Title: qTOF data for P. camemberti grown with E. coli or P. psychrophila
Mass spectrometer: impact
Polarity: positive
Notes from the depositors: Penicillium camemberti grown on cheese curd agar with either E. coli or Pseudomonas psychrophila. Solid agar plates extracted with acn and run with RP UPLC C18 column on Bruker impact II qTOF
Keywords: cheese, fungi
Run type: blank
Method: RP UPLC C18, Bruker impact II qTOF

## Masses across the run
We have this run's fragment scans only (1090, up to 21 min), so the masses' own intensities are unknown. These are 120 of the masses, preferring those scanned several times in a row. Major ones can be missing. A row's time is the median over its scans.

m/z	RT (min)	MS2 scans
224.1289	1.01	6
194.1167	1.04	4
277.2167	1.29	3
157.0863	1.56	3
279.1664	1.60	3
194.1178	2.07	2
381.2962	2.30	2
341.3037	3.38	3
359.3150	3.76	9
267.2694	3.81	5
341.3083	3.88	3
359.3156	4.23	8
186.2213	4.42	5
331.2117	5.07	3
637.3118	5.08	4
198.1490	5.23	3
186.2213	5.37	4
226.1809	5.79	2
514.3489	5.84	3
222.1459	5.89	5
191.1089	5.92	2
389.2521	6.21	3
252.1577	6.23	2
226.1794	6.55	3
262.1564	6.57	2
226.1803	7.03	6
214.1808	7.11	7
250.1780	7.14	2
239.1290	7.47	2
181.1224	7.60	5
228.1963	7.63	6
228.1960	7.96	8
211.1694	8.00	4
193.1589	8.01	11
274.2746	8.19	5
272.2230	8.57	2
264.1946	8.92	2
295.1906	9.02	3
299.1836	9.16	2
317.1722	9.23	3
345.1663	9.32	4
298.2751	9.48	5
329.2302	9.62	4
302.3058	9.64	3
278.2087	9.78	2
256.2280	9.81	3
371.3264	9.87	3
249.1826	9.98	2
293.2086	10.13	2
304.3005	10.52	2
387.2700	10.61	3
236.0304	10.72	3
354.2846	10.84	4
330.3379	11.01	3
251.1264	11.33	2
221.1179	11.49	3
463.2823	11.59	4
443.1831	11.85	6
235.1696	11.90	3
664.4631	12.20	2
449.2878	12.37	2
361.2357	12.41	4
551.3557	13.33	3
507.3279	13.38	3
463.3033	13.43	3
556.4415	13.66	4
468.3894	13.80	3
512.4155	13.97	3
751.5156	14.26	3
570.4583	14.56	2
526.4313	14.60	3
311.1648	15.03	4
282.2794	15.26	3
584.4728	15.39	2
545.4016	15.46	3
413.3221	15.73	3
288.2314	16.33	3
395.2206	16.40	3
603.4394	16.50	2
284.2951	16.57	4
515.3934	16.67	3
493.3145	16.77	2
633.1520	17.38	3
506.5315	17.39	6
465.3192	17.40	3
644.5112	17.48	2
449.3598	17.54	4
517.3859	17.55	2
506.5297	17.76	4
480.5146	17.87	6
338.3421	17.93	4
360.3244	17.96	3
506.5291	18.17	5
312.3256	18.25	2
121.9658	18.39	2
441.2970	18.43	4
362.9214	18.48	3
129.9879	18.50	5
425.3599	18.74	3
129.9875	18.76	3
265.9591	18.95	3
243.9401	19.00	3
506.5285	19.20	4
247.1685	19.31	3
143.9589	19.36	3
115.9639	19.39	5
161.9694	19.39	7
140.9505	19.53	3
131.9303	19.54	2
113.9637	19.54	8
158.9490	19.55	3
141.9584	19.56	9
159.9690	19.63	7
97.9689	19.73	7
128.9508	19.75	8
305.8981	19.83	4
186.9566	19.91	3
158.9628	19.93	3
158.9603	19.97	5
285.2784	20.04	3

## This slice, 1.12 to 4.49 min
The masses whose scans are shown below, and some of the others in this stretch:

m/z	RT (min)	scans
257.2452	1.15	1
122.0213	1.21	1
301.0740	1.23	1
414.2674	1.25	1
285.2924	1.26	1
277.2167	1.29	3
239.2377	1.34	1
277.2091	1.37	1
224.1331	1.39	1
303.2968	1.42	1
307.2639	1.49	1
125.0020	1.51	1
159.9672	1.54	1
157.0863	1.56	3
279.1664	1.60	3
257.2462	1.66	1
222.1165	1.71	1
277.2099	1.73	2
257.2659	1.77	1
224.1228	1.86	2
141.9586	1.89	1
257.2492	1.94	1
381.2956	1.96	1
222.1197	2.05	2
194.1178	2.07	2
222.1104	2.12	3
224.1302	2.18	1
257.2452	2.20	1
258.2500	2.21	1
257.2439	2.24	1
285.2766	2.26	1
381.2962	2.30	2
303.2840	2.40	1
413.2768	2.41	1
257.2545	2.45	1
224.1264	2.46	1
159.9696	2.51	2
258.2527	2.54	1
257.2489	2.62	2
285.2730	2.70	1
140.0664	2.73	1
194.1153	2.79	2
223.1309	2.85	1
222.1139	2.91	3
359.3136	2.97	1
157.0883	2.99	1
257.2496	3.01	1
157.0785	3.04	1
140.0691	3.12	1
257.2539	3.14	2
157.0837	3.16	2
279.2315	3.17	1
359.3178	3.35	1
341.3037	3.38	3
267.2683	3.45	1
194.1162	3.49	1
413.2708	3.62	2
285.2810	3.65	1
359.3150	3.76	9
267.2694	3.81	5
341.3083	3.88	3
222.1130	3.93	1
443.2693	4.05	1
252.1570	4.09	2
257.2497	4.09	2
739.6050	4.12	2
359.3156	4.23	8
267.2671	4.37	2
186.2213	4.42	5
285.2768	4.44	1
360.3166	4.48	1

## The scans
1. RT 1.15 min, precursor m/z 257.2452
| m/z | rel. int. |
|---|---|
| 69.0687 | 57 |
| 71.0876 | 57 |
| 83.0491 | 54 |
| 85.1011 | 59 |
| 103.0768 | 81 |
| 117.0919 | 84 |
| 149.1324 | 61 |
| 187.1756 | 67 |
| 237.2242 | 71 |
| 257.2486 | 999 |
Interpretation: Ion formula probably C16H33O2+. A better scan would help confirm this.

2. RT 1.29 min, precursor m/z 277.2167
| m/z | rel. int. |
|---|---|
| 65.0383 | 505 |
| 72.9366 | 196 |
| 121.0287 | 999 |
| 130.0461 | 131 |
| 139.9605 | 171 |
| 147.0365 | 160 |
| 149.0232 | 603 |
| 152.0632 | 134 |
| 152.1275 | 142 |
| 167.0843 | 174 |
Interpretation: Ion formula probably C18H29O2+. Much of the strong signal is not assigned to this ion.

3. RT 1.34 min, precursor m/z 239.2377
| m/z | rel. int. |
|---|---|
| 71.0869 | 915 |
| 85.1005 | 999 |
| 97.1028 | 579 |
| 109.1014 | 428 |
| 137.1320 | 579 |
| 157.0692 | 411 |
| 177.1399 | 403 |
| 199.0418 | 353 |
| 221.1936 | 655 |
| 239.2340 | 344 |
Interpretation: Ion formula probably C16H31O+.

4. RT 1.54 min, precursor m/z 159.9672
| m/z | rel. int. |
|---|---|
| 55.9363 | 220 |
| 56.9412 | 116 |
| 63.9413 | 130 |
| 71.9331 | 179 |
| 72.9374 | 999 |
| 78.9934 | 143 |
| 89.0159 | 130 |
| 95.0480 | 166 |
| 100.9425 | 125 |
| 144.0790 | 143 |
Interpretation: Likely inorganic or metal-containing ion.

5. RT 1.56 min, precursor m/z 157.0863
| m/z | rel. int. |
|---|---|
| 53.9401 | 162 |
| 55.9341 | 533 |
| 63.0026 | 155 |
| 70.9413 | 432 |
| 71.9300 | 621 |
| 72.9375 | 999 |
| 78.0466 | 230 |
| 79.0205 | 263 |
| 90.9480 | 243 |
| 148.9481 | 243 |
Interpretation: Likely inorganic or metal-containing ion.

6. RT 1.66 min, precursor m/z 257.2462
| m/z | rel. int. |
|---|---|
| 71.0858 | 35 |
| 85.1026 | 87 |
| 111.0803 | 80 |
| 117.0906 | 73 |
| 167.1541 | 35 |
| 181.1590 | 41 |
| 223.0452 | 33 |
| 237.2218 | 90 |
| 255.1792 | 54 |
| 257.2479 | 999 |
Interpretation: Ion formula probably C16H33O2+.

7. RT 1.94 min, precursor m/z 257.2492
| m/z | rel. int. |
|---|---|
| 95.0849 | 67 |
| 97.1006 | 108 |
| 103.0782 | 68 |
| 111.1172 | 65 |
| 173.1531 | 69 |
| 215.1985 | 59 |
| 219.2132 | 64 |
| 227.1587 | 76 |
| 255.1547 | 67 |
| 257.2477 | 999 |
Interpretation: Ion formula probably C16H33O2+.

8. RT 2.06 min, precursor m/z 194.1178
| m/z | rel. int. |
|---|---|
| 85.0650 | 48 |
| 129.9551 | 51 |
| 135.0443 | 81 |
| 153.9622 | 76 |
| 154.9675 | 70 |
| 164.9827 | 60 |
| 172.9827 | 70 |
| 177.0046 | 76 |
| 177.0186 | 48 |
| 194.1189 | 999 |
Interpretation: Composition C11H16NO2+; not identified further. A better scan would help confirm this.

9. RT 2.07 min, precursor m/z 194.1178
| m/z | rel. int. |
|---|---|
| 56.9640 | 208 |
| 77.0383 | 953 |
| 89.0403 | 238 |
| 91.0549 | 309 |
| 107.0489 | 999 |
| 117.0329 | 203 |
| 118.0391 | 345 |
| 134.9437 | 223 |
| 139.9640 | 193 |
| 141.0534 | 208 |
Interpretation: Composition C11H16NO2+; not identified further. Much of the strong signal is not assigned to this ion.

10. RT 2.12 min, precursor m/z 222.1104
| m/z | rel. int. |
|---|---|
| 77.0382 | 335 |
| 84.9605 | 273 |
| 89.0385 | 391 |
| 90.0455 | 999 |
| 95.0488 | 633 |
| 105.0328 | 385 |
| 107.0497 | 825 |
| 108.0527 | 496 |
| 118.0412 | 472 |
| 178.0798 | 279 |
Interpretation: Ion formula probably C12H16NO3+.
Peak assignments:
  77.0382 = C6H5+
  89.0385 = C7H5+
  90.0455 = C7H6+•
  95.0488 = C6H7O+
  105.0328 = C7H5O+
  107.0497 = C7H7O+
  118.0412 = C8H6O+•

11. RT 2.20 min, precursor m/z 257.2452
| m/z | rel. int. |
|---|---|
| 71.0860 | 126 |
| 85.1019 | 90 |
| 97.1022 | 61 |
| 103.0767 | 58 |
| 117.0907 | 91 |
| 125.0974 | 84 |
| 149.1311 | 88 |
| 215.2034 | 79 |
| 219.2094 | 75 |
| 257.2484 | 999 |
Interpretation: Ion formula probably C16H33O2+. A better scan would help confirm this.

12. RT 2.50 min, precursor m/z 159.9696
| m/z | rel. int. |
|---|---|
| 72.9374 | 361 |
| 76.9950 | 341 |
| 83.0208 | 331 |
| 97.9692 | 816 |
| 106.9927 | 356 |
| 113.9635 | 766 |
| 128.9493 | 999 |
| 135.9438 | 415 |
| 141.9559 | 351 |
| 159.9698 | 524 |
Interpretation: Likely inorganic or metal-containing ion.

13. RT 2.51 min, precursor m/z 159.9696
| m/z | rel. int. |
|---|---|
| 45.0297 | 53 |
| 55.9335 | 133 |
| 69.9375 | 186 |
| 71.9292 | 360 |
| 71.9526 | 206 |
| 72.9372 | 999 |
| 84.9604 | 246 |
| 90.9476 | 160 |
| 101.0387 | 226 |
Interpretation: Likely inorganic or metal-containing ion.

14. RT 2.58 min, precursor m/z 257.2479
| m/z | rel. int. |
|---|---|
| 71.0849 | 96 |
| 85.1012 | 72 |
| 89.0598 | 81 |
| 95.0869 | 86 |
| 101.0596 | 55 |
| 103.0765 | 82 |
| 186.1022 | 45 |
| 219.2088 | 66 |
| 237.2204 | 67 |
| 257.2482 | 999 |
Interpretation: Ion formula probably C16H33O2+.

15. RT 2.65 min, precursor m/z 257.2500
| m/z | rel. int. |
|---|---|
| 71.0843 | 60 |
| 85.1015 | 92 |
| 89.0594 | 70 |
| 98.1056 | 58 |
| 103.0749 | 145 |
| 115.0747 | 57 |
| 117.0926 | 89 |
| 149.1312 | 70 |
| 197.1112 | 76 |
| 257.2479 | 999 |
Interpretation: Ion formula probably C16H33O2+.

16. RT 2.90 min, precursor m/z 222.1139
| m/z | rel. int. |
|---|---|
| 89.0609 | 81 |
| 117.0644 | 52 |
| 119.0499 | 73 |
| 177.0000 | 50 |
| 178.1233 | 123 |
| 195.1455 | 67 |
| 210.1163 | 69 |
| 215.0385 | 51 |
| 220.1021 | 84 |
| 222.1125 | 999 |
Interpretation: Ion formula probably C12H16NO3+. A better scan would help confirm this.

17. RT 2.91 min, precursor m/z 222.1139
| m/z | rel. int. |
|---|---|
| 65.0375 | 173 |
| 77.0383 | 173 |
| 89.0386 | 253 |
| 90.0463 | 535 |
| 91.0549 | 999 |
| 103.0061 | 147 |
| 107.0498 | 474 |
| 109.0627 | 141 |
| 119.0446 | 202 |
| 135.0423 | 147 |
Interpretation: Ion formula probably C12H16NO3+.
Peak assignments:
  77.0383 = C6H5+
  89.0386 = C7H5+
  90.0463 = C7H6+•
  91.0549 = C7H7+
  107.0498 = C7H7O+

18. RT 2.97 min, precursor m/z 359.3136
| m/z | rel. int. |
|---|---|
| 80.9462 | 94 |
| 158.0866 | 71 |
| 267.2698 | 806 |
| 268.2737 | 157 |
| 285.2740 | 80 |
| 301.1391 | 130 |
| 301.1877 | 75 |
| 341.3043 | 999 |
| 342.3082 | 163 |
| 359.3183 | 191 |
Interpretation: A weak lead: MG 18:0, C21H42O4, [M+H]+.

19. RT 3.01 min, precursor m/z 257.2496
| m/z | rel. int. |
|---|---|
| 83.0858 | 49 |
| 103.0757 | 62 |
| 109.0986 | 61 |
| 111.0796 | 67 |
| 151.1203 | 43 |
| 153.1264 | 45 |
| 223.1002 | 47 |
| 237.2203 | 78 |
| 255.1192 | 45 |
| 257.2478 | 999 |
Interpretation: Ion formula probably C16H33O2+.

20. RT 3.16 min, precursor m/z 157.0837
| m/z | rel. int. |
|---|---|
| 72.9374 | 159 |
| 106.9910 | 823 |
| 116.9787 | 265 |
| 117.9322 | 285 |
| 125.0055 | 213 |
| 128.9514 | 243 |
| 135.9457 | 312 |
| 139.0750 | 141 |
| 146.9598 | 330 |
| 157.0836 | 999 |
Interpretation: Ion formula probably C6H14NaO3+. This spectrum alone may not be enough to confirm it. Much of the strong signal is not assigned to this ion.

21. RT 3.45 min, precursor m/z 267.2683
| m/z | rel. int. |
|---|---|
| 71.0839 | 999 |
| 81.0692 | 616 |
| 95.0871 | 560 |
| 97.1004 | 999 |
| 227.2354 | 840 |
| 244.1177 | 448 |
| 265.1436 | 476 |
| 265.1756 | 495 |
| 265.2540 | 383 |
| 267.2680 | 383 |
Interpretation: Ion formula probably C18H35O+.

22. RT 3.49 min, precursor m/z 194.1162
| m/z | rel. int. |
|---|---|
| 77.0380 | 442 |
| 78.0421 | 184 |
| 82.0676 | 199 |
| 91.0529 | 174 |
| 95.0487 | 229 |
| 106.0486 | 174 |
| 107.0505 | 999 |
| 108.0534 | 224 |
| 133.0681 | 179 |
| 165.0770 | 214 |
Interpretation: Ion formula probably C11H16NO2+.

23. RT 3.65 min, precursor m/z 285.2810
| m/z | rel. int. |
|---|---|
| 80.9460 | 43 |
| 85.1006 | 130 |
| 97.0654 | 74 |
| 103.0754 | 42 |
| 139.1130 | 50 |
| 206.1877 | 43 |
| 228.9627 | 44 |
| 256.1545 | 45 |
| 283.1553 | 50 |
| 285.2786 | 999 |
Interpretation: Ion formula probably C18H37O2+.

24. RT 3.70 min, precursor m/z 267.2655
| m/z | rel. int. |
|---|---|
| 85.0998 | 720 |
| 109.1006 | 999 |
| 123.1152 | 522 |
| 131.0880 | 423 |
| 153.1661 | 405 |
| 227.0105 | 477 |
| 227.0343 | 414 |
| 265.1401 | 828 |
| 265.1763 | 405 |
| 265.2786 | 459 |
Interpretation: Ion formula probably C18H35O+. A better scan would help confirm this. Much of the strong signal is not assigned to this ion.

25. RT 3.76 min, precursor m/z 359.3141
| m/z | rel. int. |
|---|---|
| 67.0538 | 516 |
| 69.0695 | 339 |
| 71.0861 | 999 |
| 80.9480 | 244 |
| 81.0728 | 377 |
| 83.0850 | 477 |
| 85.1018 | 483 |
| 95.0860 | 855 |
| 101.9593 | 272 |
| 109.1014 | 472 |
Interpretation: Ion formula probably C21H43O4+. Much of the strong signal is not assigned to this ion.

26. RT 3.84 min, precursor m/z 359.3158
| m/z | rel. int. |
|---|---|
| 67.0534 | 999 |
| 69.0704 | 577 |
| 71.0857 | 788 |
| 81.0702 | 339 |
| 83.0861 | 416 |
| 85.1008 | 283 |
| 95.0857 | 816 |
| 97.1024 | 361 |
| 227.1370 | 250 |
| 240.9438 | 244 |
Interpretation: Composition C21H43O4+; not identified further.

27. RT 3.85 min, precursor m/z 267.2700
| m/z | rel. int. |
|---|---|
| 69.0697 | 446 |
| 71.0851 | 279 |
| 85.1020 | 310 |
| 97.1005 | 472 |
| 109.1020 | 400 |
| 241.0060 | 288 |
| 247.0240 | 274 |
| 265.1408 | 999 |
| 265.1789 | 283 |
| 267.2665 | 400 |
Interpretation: Ion formula probably C18H35O+. A better scan would help confirm this. Much of the strong signal is not assigned to this ion.

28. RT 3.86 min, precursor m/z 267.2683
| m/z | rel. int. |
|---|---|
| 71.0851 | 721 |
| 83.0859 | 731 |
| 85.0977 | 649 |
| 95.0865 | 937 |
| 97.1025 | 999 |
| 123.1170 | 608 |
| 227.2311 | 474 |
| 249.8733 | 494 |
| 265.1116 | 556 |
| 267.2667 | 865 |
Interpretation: Composition C18H35O+; not identified further.

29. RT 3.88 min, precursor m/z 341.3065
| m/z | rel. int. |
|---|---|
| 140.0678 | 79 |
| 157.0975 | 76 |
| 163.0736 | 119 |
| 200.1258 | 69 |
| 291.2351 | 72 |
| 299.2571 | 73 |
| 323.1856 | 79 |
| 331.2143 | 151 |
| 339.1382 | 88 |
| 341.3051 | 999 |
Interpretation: Ion formula probably C21H41O3+. Another ion of the same compound would help confirm this.

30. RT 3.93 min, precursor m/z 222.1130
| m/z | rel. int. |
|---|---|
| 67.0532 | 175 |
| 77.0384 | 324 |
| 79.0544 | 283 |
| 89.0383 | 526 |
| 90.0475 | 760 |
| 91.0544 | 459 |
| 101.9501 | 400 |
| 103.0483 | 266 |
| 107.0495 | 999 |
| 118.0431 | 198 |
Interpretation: Ion formula probably C12H16NO3+.
Peak assignments:
  77.0384 = C6H5+
  79.0544 = C6H7+
  89.0383 = C7H5+
  90.0475 = C7H6+•
  91.0544 = C7H7+
  107.0495 = C7H7O+

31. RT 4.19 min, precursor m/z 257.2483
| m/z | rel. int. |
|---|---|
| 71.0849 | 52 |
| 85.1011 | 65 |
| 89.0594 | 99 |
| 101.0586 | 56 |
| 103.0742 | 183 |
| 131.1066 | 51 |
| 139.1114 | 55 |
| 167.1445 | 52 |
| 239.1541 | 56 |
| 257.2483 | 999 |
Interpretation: Ion formula probably C16H33O2+.

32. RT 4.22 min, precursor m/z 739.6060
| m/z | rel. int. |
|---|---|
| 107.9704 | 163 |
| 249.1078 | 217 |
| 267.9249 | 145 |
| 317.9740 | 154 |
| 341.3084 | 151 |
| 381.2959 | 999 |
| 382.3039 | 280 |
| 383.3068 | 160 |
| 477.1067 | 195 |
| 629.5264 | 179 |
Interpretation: Ion formula probably C42H84NaO8+. A better scan would help confirm this.

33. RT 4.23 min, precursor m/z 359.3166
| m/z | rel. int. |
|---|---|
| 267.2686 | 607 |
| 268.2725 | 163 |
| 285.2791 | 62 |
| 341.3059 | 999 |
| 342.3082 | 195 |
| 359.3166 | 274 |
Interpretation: Likely the lipid MG 18:0 (C21H42O4, [M+H]+).
Peak assignments:
  267.2686 = C18H35O+ (loss of C3H8O3)
  285.2791 = C18H37O2+ (loss of C3H6O2)
  341.3059 = C21H41O3+ (loss of H2O)
  359.3166 = C21H43O4+ precursor

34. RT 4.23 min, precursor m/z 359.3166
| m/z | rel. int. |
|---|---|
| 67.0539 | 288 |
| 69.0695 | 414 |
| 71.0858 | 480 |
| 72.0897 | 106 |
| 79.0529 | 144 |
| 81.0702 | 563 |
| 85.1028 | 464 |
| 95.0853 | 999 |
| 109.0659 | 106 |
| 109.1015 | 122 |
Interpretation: Composition C21H43O4+; not identified further.
Peak assignments:
  67.0539 = C5H7+
  69.0695 = C5H9+
  71.0858 = C5H11+
  81.0702 = C6H9+
  95.0853 = C7H11+
  109.1015 = C8H13+

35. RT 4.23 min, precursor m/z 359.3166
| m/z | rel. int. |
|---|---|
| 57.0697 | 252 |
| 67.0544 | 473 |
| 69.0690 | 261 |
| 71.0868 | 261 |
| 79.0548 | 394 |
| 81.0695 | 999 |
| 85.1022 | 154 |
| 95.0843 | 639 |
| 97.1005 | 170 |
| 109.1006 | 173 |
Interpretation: Composition C21H43O4+; not identified further.
Peak assignments:
  57.0697 = C4H9+
  67.0544 = C5H7+
  69.0690 = C5H9+
  79.0548 = C6H7+
  81.0695 = C6H9+
  85.1022 = C6H13+
  97.1005 = C7H13+
  109.1006 = C8H13+

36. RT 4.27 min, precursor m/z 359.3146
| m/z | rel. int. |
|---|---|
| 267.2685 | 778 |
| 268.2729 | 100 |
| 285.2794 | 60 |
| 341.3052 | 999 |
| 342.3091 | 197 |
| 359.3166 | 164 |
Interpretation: Likely the lipid MG 18:0 (C21H42O4, [M+H]+).
Peak assignments:
  267.2685 = C18H35O+ (loss of C3H8O3)
  285.2794 = C18H37O2+ (loss of C3H6O2)
  341.3052 = C21H41O3+ (loss of H2O)
  359.3166 = C21H43O4+ precursor

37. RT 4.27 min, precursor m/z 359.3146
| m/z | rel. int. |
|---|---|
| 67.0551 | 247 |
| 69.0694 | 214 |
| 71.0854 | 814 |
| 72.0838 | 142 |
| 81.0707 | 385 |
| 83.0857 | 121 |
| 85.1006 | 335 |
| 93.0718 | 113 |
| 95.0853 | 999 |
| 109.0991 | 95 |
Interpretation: Composition C21H43O4+; not identified further.
Peak assignments:
  67.0551 = C5H7+
  69.0694 = C5H9+
  71.0854 = C5H11+
  81.0707 = C6H9+
  83.0857 = C6H11+
  85.1006 = C6H13+
  95.0853 = C7H11+

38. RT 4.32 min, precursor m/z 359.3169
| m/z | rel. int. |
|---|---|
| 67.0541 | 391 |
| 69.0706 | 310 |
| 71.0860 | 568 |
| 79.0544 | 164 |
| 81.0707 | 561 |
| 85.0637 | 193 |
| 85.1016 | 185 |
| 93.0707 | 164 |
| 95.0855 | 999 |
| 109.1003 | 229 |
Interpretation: Composition C21H43O4+; not identified further.
Peak assignments:
  67.0541 = C5H7+
  69.0706 = C5H9+
  71.0860 = C5H11+
  79.0544 = C6H7+
  81.0707 = C6H9+
  85.1016 = C6H13+
  93.0707 = C7H9+
  95.0855 = C7H11+

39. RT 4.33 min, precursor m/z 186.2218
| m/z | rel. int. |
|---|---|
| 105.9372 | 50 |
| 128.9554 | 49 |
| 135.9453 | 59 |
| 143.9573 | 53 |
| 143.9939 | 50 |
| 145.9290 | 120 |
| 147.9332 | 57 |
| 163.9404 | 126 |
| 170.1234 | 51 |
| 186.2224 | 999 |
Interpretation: Ion formula probably C12H28N+.

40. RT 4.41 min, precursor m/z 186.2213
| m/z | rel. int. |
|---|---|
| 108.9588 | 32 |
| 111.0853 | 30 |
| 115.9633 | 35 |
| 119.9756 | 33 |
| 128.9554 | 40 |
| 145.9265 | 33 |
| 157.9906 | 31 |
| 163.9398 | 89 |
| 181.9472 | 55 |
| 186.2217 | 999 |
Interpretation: Ion formula probably C12H28N+.

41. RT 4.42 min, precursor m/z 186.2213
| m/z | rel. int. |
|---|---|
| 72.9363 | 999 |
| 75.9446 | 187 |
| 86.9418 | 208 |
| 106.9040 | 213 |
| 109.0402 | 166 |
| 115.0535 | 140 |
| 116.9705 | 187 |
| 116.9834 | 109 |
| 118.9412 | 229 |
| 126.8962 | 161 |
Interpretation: Ion formula probably C12H28N+. Much of the strong signal is not assigned to this ion.

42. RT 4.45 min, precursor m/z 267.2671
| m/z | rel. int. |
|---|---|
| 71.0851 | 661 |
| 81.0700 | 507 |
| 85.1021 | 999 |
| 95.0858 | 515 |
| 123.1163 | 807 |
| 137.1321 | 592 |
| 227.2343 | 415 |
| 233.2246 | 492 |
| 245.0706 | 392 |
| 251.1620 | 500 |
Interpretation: Ion formula probably C18H35O+. A better scan would help confirm this.

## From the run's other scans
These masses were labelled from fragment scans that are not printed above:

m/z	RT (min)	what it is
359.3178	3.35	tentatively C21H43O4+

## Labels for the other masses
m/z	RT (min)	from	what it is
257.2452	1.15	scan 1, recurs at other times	tentatively C16H33O2+ (perhaps background, or a peak's tail)
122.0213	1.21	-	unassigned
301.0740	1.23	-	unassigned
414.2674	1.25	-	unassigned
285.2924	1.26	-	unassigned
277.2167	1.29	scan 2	tentatively C18H29O2+ (the spectrum may be mixed)
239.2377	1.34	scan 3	tentatively C16H31O+
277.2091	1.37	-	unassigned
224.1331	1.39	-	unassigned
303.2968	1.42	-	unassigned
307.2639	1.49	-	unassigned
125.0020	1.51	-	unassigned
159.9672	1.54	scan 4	probably an inorganic or metal-containing ion
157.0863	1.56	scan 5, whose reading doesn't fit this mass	unassigned
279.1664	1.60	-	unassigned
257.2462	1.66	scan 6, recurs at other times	tentatively C16H33O2+ (perhaps background, or a peak's tail)
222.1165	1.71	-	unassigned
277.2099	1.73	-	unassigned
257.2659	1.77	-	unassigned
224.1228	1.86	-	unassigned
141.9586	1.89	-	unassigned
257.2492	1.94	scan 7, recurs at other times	tentatively C16H33O2+ (perhaps background, or a peak's tail)
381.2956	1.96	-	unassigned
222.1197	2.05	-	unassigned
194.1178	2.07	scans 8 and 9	probably C11H16NO2+
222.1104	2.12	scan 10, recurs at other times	tentatively C12H16NO3+ (perhaps background, or a peak's tail)
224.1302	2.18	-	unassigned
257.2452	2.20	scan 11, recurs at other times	tentatively C16H33O2+ (perhaps background, or a peak's tail)
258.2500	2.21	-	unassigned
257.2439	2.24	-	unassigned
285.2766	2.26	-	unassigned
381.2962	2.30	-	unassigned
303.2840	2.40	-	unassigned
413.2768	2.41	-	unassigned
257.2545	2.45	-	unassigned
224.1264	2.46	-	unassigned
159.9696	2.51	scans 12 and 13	probably an inorganic or metal-containing ion
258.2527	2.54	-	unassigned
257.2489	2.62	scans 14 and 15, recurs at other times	tentatively C16H33O2+ (perhaps background, or a peak's tail)
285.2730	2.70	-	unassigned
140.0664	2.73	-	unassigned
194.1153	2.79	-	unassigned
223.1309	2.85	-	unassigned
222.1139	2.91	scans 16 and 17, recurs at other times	tentatively C12H16NO3+ (perhaps background, or a peak's tail)
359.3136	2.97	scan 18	tentatively MG 18:0, C21H42O4 [M+H]+
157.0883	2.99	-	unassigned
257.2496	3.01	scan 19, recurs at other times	tentatively C16H33O2+ (perhaps background, or a peak's tail)
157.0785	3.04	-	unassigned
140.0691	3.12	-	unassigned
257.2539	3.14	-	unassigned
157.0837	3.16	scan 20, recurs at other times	tentatively C6H14NaO3+ (the spectrum may be mixed) (perhaps background, or a peak's tail)
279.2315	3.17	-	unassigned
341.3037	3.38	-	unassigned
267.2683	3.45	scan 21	tentatively C18H35O+
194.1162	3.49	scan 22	tentatively C11H16NO2+
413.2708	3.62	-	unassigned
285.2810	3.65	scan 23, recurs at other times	tentatively C18H37O2+ (perhaps background, or a peak's tail)
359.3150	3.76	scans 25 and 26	tentatively C21H43O4+ (the spectrum may be mixed)
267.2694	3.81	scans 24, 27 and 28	tentatively C18H35O+ (the spectrum may be mixed)
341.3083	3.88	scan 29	tentatively C21H41O3+
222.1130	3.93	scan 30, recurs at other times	tentatively C12H16NO3+ (perhaps background, or a peak's tail)
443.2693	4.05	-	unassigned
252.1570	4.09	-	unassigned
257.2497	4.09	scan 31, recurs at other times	tentatively C16H33O2+ (perhaps background, or a peak's tail)
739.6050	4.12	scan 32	tentatively C42H84NaO8+
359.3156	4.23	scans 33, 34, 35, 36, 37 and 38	likely MG 18:0, C21H42O4 [M+H]+
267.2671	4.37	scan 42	tentatively C18H35O+
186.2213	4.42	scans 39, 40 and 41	tentatively C12H28N+
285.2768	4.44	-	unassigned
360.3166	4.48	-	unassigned